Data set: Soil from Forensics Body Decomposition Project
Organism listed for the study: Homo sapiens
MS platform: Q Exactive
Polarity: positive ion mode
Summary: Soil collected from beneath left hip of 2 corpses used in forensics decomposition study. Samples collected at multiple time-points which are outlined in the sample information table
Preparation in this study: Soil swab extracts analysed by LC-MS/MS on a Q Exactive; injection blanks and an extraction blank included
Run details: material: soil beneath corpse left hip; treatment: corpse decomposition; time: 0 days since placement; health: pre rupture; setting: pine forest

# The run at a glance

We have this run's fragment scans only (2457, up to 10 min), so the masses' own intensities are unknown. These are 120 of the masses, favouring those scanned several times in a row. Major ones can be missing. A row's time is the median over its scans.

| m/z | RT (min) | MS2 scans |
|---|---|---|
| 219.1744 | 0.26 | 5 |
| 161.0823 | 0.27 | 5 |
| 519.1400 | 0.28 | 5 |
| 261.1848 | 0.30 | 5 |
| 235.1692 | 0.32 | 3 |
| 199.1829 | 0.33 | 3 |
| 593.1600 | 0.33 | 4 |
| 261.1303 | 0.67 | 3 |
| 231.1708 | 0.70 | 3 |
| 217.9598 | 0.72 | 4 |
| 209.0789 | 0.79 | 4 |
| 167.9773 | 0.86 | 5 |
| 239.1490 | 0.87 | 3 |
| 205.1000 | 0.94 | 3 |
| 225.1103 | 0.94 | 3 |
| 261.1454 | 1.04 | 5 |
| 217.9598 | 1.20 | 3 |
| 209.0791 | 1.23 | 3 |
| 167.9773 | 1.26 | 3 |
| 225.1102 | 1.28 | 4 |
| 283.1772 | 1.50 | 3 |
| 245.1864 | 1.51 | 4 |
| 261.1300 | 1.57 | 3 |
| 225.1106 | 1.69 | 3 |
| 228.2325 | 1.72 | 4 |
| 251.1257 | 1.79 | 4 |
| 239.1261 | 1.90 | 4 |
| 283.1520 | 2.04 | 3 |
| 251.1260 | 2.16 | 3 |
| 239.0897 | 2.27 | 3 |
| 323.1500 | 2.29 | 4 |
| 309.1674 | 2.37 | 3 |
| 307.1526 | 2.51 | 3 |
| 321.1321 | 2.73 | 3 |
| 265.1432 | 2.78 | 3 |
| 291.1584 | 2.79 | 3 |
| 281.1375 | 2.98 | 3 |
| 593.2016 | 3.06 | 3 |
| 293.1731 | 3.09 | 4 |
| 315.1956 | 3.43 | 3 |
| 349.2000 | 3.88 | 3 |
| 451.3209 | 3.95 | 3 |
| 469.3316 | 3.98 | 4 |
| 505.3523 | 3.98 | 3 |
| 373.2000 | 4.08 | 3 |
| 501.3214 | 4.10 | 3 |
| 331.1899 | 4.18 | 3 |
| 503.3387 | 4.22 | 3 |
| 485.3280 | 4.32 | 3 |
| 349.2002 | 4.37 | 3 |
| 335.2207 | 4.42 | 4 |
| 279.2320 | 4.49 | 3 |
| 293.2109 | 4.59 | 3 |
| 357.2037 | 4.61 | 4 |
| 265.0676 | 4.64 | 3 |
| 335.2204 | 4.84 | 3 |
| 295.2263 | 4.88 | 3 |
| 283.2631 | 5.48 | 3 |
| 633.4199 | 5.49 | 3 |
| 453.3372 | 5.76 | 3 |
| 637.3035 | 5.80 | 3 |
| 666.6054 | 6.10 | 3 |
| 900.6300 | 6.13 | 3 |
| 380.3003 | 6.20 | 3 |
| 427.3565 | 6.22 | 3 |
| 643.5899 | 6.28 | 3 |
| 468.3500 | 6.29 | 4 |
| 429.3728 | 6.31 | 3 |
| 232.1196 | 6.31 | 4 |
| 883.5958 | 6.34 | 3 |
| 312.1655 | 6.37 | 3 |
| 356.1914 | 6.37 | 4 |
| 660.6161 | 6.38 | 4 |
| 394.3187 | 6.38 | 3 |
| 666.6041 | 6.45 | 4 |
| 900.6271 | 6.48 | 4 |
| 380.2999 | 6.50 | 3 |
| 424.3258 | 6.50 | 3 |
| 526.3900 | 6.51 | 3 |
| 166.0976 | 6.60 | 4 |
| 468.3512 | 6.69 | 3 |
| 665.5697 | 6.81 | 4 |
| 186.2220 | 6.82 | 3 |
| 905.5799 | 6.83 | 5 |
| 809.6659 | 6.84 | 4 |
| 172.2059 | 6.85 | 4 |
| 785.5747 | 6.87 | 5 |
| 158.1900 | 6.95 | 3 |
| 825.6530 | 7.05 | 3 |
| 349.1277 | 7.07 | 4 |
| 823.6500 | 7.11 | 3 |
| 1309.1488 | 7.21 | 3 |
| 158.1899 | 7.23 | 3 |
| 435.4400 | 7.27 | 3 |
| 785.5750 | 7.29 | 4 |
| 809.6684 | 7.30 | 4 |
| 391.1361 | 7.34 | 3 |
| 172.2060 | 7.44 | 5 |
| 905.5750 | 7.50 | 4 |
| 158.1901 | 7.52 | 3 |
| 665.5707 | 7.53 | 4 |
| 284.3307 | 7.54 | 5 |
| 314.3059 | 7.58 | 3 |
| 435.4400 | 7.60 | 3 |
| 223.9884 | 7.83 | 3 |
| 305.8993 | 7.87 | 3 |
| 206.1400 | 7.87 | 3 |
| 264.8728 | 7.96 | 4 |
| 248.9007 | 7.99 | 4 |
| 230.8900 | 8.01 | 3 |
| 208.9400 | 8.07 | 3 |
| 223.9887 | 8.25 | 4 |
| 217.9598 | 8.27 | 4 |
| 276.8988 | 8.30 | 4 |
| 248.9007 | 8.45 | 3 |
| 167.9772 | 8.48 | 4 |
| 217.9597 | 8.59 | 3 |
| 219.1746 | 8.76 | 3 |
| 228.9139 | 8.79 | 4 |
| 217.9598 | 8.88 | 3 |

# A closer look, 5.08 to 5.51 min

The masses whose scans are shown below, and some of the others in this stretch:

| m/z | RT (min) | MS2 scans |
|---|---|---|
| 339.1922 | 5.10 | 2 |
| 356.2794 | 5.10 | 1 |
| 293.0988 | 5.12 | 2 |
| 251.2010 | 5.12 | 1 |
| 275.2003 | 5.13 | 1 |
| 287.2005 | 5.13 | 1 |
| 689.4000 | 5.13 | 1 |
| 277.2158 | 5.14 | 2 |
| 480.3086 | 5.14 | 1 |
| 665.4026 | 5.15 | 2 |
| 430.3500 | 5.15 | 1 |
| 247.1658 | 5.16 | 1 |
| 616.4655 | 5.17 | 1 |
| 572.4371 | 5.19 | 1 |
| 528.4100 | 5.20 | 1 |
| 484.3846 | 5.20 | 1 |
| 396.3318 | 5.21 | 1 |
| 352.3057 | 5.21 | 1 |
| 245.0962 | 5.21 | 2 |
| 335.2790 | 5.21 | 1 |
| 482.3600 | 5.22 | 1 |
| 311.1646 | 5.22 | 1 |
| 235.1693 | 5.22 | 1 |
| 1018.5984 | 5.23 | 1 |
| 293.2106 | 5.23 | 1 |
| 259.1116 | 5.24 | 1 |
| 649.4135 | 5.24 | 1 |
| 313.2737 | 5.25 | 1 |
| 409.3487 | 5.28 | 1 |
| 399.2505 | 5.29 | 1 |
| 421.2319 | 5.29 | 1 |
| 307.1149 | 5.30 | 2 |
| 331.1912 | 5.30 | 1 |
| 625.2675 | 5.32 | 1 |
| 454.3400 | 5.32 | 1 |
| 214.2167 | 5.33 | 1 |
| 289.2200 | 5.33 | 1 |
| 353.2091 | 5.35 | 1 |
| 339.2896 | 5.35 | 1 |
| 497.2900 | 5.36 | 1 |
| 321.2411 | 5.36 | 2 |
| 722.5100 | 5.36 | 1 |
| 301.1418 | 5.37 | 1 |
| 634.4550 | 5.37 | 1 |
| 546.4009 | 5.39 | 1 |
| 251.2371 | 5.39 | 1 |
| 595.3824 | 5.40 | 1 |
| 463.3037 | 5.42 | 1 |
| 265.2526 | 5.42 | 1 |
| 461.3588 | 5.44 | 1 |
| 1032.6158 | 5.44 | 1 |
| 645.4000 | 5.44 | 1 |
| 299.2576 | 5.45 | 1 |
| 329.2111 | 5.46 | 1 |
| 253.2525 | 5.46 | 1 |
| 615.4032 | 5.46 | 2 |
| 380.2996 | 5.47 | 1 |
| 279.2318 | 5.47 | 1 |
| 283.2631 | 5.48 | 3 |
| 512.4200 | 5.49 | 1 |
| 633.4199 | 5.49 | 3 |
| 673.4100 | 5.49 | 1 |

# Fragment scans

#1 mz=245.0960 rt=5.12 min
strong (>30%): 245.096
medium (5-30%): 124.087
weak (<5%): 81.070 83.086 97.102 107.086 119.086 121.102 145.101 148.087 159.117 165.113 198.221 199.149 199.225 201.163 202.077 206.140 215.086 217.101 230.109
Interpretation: Ion formula probably C18H13O+. Possibly formed in the source.

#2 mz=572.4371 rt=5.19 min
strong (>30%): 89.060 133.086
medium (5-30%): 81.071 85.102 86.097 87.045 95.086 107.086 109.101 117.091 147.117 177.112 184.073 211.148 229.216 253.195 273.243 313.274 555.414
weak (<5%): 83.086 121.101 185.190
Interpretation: Ion C28H62NO10+, likely [M+NH4]+ of C28H58O10; structure open. Confidence 0.94. Likely class: Organooxygen compounds.
Fragment ions:
81.071 C6H9+
83.086 C6H11+
85.102 C6H13+
87.045 C4H7O2+
89.060 C4H9O2+
95.086 C7H11+
107.086 C8H11+
109.101 C8H13+
117.091 C6H13O2+
147.117 C11H15+
177.112 C8H17O4+
185.190 C12H25O+
211.148 C16H19+
229.216 C14H29O2+
253.195 C19H25+
273.243 C16H33O3+
313.274 C19H37O3+
555.414 C28H59O10+
Possible structures for C28H58O10 [M+NH4]+ (probability):
CCCCCCCCCCOCCOCCOCCOCCOCCOCCOCCOCCOCCO, p=0.49
CC(C)CCCCCCCOCCOCCOCCOCCOCCOCCOCCOCCOCCO, p=0.05
not listed, p=0.46

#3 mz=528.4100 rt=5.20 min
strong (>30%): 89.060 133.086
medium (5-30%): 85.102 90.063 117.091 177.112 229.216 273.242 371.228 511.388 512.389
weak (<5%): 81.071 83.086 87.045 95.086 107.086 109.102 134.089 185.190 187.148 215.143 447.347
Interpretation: Ion C26H58NO9+, likely [M+NH4]+ of C26H54O9; structure open. Confidence 0.97. Likely class: Organooxygen compounds.
Fragment ions:
81.071 C6H9+
83.086 C6H11+
85.102 C6H13+
87.045 C4H7O2+
89.060 C4H9O2+
95.086 C7H11+
107.086 C8H11+
109.102 C8H13+
117.091 C6H13O2+
177.112 C8H17O4+
187.148 C14H19+
229.216 C14H29O2+
273.242 C16H33O3+
371.228 C16H35O9+
511.388 C26H55O9+
Possible structures for C26H54O9 [M+NH4]+ (probability):
CCCCCCCCCCOCCOCCOCCOCCOCCOCCOCCOCCO, p=0.46
CC(C)CCCCCCCOCCOCCOCCOCCOCCOCCOCCOCCO, p=0.05
not listed, p=0.49

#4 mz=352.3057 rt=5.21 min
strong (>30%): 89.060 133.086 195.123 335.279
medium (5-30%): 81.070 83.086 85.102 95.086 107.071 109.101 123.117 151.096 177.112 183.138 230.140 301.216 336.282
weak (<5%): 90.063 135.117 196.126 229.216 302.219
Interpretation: Ion C18H42NO5+, likely [M+NH4]+ of C18H38O5; structure open. Confidence 0.95. Likely class: Organooxygen compounds.
Fragment ions:
81.070 C6H9+
83.086 C6H11+
85.102 C6H13+
95.086 C7H11+
107.071 C4H11O3+
109.101 C8H13+
123.117 C9H15+
135.117 C10H15+
151.096 C6H15O4+
183.138 C11H19O2+
195.123 C8H19O5+
335.279 C18H39O5+
Possible structures for C18H38O5 [M+NH4]+ (probability):
2-[2-[2-(2-decoxyethoxy)ethoxy]ethoxy]ethanol, CCCCCCCCCCOCCOCCOCCOCCO, p=0.37
2-[2-[2-[2-(8-methylnonoxy)ethoxy]ethoxy]ethoxy]ethanol, CC(C)CCCCCCCOCCOCCOCCOCCO, p=0.05
not listed, p=0.58

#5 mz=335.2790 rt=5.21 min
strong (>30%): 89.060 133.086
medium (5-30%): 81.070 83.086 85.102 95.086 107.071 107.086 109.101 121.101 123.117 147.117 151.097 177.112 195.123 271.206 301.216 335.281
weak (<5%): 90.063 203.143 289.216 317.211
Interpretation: Appears at about the same time as scan 4, and the two masses fit one molecule, C18H38O5, as [M+NH4]+ there and [M+H]+ here. So this ion is probably C18H39O5+.
Fragment ions:
81.070 C6H9+
83.086 C6H11+
85.102 C6H13+
95.086 C7H11+
107.071 C4H11O3+
107.086 C8H11+
109.101 C8H13+
123.117 C9H15+
147.117 C11H15+
151.097 C6H15O4+
195.123 C8H19O5+
335.281 C18H39O5+ precursor

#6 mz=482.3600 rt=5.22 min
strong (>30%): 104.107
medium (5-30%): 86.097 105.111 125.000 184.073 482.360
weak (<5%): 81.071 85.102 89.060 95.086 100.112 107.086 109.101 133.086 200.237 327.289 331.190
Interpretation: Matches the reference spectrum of LPC O-16:0: C24H52NO6P, ion [M+H]+. Belongs to ether lysophosphatidylcholine.
Fragment ions:
86.097 C5H12N+
104.107 C5H14NO+
125.000 C2H6O4P+
184.073 C5H15NO4P+
482.360 C24H53NO6P+ precursor

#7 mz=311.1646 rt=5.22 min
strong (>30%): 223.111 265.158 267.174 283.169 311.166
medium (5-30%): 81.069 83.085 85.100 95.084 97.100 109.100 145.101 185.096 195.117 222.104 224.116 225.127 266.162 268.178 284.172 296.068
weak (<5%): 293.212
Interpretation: Ion formula C20H23O3+; adduct and structure open. Confidence 0.97.
Fragment ions:
81.069 C6H9+
83.085 C6H11+
85.100 C6H13+
95.084 C7H11+
97.100 C7H13+
145.101 C11H13+
185.096 C13H13O+
195.117 C15H15+
222.104 C16H14O+•
223.111 C16H15O+
225.127 C16H17O+
265.158 C19H21O+
267.174 C19H23O+
283.169 C19H23O2+
311.166 C20H23O3+ precursor

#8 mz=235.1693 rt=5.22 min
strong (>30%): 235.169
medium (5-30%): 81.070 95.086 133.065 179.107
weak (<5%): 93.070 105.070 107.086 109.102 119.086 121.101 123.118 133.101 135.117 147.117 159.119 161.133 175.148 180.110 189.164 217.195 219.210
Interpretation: Ion C15H23O2+, likely [M+H]+ of C15H22O2; structure open. Confidence 0.91.
Fragment ions:
81.070 C6H9+
93.070 C7H9+
95.086 C7H11+
105.070 C8H9+
107.086 C8H11+
109.102 C8H13+
119.086 C9H11+
133.065 C9H9O+
135.117 C10H15+
147.117 C11H15+
161.133 C12H17+
175.148 C13H19+
179.107 C11H15O2+
189.164 C14H21+
235.169 C15H23O2+ precursor
Possible structures for C15H22O2 [M+H]+ (probability):
3,5-Di-tert-butylsalicylaldehyde, CC(C)(C)c1cc(C=O)c(O)c(C(C)(C)C)c1, p=0.18
3,5-Ditert-butyl-4-hydroxybenzaldehyde, CC(C)(C)c1cc(C=O)cc(C(C)(C)C)c1O, p=0.16
not listed, p=0.66

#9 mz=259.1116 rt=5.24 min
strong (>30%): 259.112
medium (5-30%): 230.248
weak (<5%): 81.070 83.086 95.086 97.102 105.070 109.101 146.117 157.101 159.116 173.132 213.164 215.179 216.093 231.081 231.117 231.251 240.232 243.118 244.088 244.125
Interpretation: Mass differences fit CO to 231.117, C2H4 to 231.081. Low-mass fragments fit 109.101 C8H13+, 105.070 C8H9+, 97.102 C7H13+, 95.086 C7H11+, 83.086 C6H11+, 81.070 C6H9+. No confident formula. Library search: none.

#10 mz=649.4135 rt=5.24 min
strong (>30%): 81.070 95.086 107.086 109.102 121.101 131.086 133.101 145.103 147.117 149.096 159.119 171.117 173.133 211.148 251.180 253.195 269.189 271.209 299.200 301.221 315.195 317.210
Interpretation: Low-mass fragments fit 173.133 C13H17+, 171.117 C13H15+, 147.117 C11H15+, 131.086 C10H11+, 109.102 C8H13+, 107.086 C8H11+, 95.086 C7H11+, 81.070 C6H9+. No confident formula. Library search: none.

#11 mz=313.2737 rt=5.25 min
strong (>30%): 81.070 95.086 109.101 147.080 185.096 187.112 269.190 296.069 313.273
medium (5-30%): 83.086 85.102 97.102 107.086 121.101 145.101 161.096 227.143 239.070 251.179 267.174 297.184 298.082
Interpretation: Ion formula probably C19H37O3+.

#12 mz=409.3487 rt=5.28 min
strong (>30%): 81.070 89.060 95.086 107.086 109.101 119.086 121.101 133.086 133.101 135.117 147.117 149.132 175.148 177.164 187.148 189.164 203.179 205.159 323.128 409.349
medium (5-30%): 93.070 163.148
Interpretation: Ion formula C29H45O+; adduct and structure open. Confidence 0.99.
Fragment ions:
81.070 C6H9+
93.070 C7H9+
95.086 C7H11+
107.086 C8H11+
109.101 C8H13+
119.086 C9H11+
135.117 C10H15+
147.117 C11H15+
149.132 C11H17+
163.148 C12H19+
175.148 C13H19+
177.164 C13H21+
187.148 C14H19+
189.164 C14H21+
203.179 C15H23+
205.159 C14H21O+
409.349 C29H45O+ precursor
Possible structures for C29H44O [M+H]+ (probability):
24-Norursa-3,12-dien-11-one, CC1=CCCC2(C)C1CCC1(C)C2C(=O)C=C2C3C(C)C(C)CCC3(C)CCC21C, p=0.16
CC1(C)CCC2=C(C1)C1=CCC3C4(C)CCC(=O)C(C)(C)C4CCC3(C)C1(C)CC2 (in silico), p=0.03
not listed, p=0.81

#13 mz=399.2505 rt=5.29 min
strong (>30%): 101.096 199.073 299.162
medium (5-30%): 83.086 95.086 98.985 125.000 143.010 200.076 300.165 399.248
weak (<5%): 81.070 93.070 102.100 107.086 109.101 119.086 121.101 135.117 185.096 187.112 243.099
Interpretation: Formula C18H39O7P, ion [M+H]+. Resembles Tri(butoxyethyl)phosphate (CCCCOCCOP(=O)(OCCOCCCC)OCCOCCCC) but not peak for peak; possibly an isomer. Belongs to Organic acids and derivatives > Organic phosphoric acids and derivatives.
Fragment ions:
83.086 C6H11+
98.985 H4O4P+
101.096 C6H13O+
125.000 C2H6O4P+
143.010 C2H8O5P+
199.073 C6H16O5P+
243.099 C8H20O6P+
299.162 C12H28O6P+
399.248 C18H40O7P+ precursor

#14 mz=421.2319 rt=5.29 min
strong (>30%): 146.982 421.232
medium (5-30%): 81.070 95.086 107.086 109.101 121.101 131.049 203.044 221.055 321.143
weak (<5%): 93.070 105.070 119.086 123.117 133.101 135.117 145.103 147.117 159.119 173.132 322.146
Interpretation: Appears at about the same time as scan 13, and together they fit one molecule, C18H39O7P, as [M+H]+ there and [M+Na]+ here. Tri(butoxyethyl)phosphate, CCCCOCCOP(=O)(OCCOCCCC)OCCOCCCC; C18H39O7P, [M+Na]+. No standard was run. Confidence 1.00. Likely class: Organic phosphoric acids and derivatives.
Fragment ions:
81.070 C6H9+
93.070 C7H9+
95.086 C7H11+
105.070 C8H9+
107.086 C8H11+
109.101 C8H13+
119.086 C9H11+
123.117 C9H15+
131.049 C9H7O+
135.117 C10H15+
146.982 C2H5NaO4P+
147.117 C11H15+
173.132 C13H17+
203.044 C6H13NaO4P+
221.055 C6H15NaO5P+
321.143 C12H27NaO6P+
421.232 C18H39NaO7P+ precursor
Possible structures for C18H39O7P [M+Na]+ (probability):
Tri(butoxyethyl)phosphate, CCCCOCCOP(=O)(OCCOCCCC)OCCOCCCC, p=1.00
not listed, p=0.00

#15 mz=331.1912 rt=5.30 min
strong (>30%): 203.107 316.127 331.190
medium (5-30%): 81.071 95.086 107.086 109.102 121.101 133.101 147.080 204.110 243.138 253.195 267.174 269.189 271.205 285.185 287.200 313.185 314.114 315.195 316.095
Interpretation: Ion formula C20H27O4+; adduct and structure open. Confidence 0.98.
Fragment ions:
81.071 C6H9+
95.086 C7H11+
107.086 C8H11+
109.102 C8H13+
147.080 C10H11O+
203.107 C13H15O2+
243.138 C16H19O2+
253.195 C19H25+
267.174 C19H23O+
269.189 C19H25O+
285.185 C19H25O2+
287.200 C19H27O2+
331.190 C20H27O4+ precursor

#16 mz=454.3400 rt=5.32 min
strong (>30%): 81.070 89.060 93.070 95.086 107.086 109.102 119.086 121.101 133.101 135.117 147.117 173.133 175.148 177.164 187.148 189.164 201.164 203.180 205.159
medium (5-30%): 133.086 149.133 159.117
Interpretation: Low-mass fragments fit 173.133 C13H17+, 159.117 C12H15+, 149.133 C11H17+, 147.117 C11H15+, 135.117 C10H15+, 119.086 C9H11+, 109.102 C8H13+, 107.086 C8H11+, 95.086 C7H11+, 93.070 C7H9+, 89.060 C4H9O2+, 81.070 C6H9+. Possible markers: 89.060 (polyethylene glycol unit). No confident formula. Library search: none.

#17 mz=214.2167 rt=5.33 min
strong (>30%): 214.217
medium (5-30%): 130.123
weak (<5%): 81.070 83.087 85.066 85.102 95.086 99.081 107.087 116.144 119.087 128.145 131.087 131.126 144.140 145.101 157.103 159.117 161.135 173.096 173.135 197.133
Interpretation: Ion C13H28NO+, likely [M+H]+ of C13H27NO; structure open. Confidence 0.93.
Fragment ions:
81.070 C6H9+
85.102 C6H13+
95.086 C7H11+
99.081 C6H11O+
116.144 C7H18N+
130.123 C7H16NO+
214.217 C13H28NO+ precursor

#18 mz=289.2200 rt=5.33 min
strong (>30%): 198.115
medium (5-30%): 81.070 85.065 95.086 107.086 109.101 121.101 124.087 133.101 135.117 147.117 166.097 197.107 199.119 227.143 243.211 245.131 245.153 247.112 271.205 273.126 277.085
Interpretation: Low-mass fragments fit 81.070 C6H9+. No confident formula. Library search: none.

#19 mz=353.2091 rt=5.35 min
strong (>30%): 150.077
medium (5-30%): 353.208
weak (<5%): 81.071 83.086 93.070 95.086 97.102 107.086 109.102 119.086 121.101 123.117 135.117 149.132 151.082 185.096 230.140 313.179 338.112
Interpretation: No confident formula. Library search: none.

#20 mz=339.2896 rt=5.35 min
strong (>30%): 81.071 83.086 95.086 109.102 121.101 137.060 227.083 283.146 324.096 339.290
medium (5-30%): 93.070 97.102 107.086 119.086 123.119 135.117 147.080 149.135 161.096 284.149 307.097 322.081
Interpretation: Ion formula C21H39O3+; adduct and structure open. Confidence 0.99.
Fragment ions:
81.071 C6H9+
83.086 C6H11+
93.070 C7H9+
95.086 C7H11+
97.102 C7H13+
107.086 C8H11+
109.102 C8H13+
119.086 C9H11+
135.117 C10H15+
137.060 C8H9O2+
147.080 C10H11O+
161.096 C11H13O+
339.290 C21H39O3+ precursor

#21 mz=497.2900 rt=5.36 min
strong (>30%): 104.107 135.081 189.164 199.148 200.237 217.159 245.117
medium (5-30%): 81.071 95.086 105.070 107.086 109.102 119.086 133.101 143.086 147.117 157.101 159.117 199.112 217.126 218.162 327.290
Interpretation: Ion formula probably C30H41O6+. This spectrum alone may not be enough to confirm it. Confidence 0.55.
Fragment ions:
81.071 C6H9+
95.086 C7H11+
105.070 C8H9+
107.086 C8H11+
109.102 C8H13+
119.086 C9H11+
135.081 C9H11O+
143.086 C11H11+
147.117 C11H15+
157.101 C12H13+
159.117 C12H15+
189.164 C14H21+
199.112 C14H15O+
199.148 C15H19+
217.159 C15H21O+
245.117 C15H17O3+

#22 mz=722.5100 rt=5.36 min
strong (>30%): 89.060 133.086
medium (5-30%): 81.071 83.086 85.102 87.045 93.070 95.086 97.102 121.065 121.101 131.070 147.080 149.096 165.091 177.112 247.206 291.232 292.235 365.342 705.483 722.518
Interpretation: Tentatively CCCCCCCCCc1ccc(OCCOCCOCCOCCOCCOCCOCCOCCOCCOCCOCCO)cc1 or a related isomer (C37H68O12, [M+NH4]+). Confidence 0.52. Likely class: Phenol ethers.
Fragment ions:
81.071 C6H9+
83.086 C6H11+
85.102 C6H13+
87.045 C4H7O2+
89.060 C4H9O2+
93.070 C7H9+
95.086 C7H11+
97.102 C7H13+
121.065 C8H9O+
131.070 C6H11O3+
147.080 C10H11O+
149.096 C10H13O+
165.091 C10H13O2+
177.112 C8H17O4+
247.206 C17H27O+
291.232 C19H31O2+
365.342 C24H45O2+
705.483 C37H69O12+
Possible structures for C37H68O12 [M+NH4]+ (probability):
CCCCCCCCCc1ccc(OCCOCCOCCOCCOCCOCCOCCOCCOCCOCCOCCO)cc1, p=0.34
CCCCCCC(C)(C)c1ccc(OCCOCCOCCOCCOCCOCCOCCOCCOCCOCCOCCO)cc1, p=0.09
CCC(C)CCC(CC)c1ccc(OCCOCCOCCOCCOCCOCCOCCOCCOCCOCCOCCO)cc1, p=0.04
not listed, p=0.53

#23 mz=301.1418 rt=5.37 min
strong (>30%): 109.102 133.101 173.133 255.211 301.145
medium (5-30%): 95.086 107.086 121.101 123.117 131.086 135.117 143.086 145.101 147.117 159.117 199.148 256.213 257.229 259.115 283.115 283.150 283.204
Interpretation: Low-mass fragments fit 173.133 C13H17+, 159.117 C12H15+, 147.117 C11H15+, 145.101 C11H13+, 143.086 C11H11+, 135.117 C10H15+, 131.086 C10H11+, 123.117 C9H15+, 109.102 C8H13+, 107.086 C8H11+, 95.086 C7H11+. No confident formula. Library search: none.

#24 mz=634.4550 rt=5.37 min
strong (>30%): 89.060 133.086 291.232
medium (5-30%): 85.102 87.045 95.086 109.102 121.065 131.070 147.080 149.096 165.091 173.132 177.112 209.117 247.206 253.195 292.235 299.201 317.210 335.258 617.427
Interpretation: [M+NH4]+ of C33H60O10. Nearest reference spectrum Nonoxynol-9, CCCCCCCCCc1ccc(OCCOCCOCCOCCOCCOCCOCCOCCOCCO)cc1; the fit is partial, so an isomer is as likely. Compound class: Phenol ethers.
Fragment ions:
85.102 C6H13+
87.045 C4H7O2+
89.060 C4H9O2+
121.065 C8H9O+
131.070 C6H11O3+
147.080 C10H11O+
149.096 C10H13O+
165.091 C10H13O2+
177.112 C8H17O4+
209.117 C12H17O3+
247.206 C17H27O+
291.232 C19H31O2+
335.258 C21H35O3+
617.427 C33H61O10+

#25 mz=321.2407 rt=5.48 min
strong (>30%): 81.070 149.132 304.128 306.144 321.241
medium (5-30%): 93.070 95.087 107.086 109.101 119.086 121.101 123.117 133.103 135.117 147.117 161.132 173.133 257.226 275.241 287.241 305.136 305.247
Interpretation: Ion C18H34NaO3+, likely [M+Na]+ of C18H34O3; structure open. Confidence 0.72.
Fragment ions:
81.070 C6H9+
93.070 C7H9+
107.086 C8H11+
109.101 C8H13+
119.086 C9H11+
123.117 C9H15+
135.117 C10H15+
147.117 C11H15+
149.132 C11H17+
161.132 C12H17+
173.133 C13H17+
321.241 C18H34NaO3+ precursor

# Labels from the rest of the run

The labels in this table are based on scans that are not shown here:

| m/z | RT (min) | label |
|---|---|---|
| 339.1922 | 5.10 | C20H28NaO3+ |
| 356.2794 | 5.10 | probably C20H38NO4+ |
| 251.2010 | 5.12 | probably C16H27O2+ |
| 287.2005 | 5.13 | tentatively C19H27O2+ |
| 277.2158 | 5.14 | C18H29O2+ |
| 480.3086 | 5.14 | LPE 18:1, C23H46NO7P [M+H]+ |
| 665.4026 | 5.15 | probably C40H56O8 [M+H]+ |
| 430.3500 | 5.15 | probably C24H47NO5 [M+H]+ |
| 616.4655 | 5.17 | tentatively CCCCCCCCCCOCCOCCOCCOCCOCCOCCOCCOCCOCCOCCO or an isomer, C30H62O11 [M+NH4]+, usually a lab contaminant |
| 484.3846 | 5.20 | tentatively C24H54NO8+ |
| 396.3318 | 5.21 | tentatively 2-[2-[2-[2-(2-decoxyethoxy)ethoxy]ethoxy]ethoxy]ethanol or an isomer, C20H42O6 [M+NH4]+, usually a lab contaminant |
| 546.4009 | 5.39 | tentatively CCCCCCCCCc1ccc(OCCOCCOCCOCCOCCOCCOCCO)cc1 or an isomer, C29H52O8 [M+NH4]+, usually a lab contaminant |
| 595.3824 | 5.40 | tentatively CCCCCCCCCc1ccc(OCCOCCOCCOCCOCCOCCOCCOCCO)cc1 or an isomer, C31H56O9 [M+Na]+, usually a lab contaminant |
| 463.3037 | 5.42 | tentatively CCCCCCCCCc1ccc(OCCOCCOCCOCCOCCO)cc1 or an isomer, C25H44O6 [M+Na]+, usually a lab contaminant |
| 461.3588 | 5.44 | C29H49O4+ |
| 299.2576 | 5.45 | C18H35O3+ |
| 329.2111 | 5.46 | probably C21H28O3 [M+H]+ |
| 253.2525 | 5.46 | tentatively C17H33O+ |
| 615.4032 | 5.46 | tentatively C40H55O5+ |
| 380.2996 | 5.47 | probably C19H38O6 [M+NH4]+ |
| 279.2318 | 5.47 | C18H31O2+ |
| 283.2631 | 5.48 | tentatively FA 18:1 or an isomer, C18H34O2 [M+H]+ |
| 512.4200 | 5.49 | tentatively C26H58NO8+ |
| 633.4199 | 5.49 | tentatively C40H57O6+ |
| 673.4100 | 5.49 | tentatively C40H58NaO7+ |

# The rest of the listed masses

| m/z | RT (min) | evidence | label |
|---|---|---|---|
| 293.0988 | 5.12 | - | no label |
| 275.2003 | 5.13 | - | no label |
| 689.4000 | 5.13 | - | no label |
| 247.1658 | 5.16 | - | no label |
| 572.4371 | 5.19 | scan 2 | probably C28H58O10 [M+NH4]+ |
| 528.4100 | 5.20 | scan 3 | probably C26H54O9 [M+NH4]+ |
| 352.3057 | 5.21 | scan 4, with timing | probably [M+NH4]+ of the molecule that gives 335.2790 (C18H38O5) |
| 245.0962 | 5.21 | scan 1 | tentatively C18H13O+ |
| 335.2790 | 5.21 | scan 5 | probably C18H38O5 [M+H]+ |
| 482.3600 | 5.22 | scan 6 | putatively LPC O-16:0, C24H52NO6P [M+H]+ |
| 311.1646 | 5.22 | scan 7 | C20H23O3+ |
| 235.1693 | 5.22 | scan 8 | probably C15H22O2 [M+H]+ |
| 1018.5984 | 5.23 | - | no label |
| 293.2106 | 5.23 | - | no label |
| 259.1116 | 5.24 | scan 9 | no label |
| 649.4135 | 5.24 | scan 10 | no label |
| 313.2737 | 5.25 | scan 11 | tentatively C19H37O3+ |
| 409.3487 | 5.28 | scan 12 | C29H45O+ |
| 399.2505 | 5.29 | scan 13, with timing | probably [M+H]+ of the molecule that gives 421.2319 (Tri(butoxyethyl)phosphate), usually a lab contaminant |
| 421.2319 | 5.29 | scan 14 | Tri(butoxyethyl)phosphate, C18H39O7P [M+Na]+, usually a lab contaminant |
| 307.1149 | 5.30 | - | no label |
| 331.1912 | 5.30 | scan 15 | C20H27O4+ |
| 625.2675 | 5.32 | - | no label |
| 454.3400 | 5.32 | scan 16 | no label |
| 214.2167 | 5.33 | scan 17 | probably C13H27NO [M+H]+ |
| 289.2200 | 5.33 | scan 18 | no label |
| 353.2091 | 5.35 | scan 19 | no label |
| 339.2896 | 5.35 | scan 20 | C21H39O3+ |
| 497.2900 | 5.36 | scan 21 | tentatively C30H41O6+ |
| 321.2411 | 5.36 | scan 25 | probably C18H34O3 [M+Na]+ |
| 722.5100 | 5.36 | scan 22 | tentatively CCCCCCCCCc1ccc(OCCOCCOCCOCCOCCOCCOCCOCCOCCOCCOCCO)cc1 or an isomer, C37H68O12 [M+NH4]+, usually a lab contaminant |
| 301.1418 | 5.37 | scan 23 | no label |
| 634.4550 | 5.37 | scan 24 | tentatively Nonoxynol-9 or an isomer, C33H60O10 [M+NH4]+, usually a lab contaminant |
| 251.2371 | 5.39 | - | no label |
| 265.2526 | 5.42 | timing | probably [M+H-H2O]+ of the molecule that gives 283.2631 (tentatively FA 18:1 or an isomer) |
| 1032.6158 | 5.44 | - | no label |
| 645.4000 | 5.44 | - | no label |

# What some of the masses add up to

- At 5.21 min, 2 masses probably come from one molecule, C18H38O5: 335.2790 [M+H]+ and 352.3057 [M+NH4]+.
- At 5.29 min, 2 masses probably come from one molecule, Tri(butoxyethyl)phosphate (C18H39O7P), usually a lab contaminant: 421.2319 [M+Na]+ and 399.2505 [M+H]+.
- At 5.48 min, 2 masses probably come from one molecule, tentatively FA 18:1 or an isomer (C18H34O2): 283.2631 [M+H]+ and 265.2526 [M+H-H2O]+.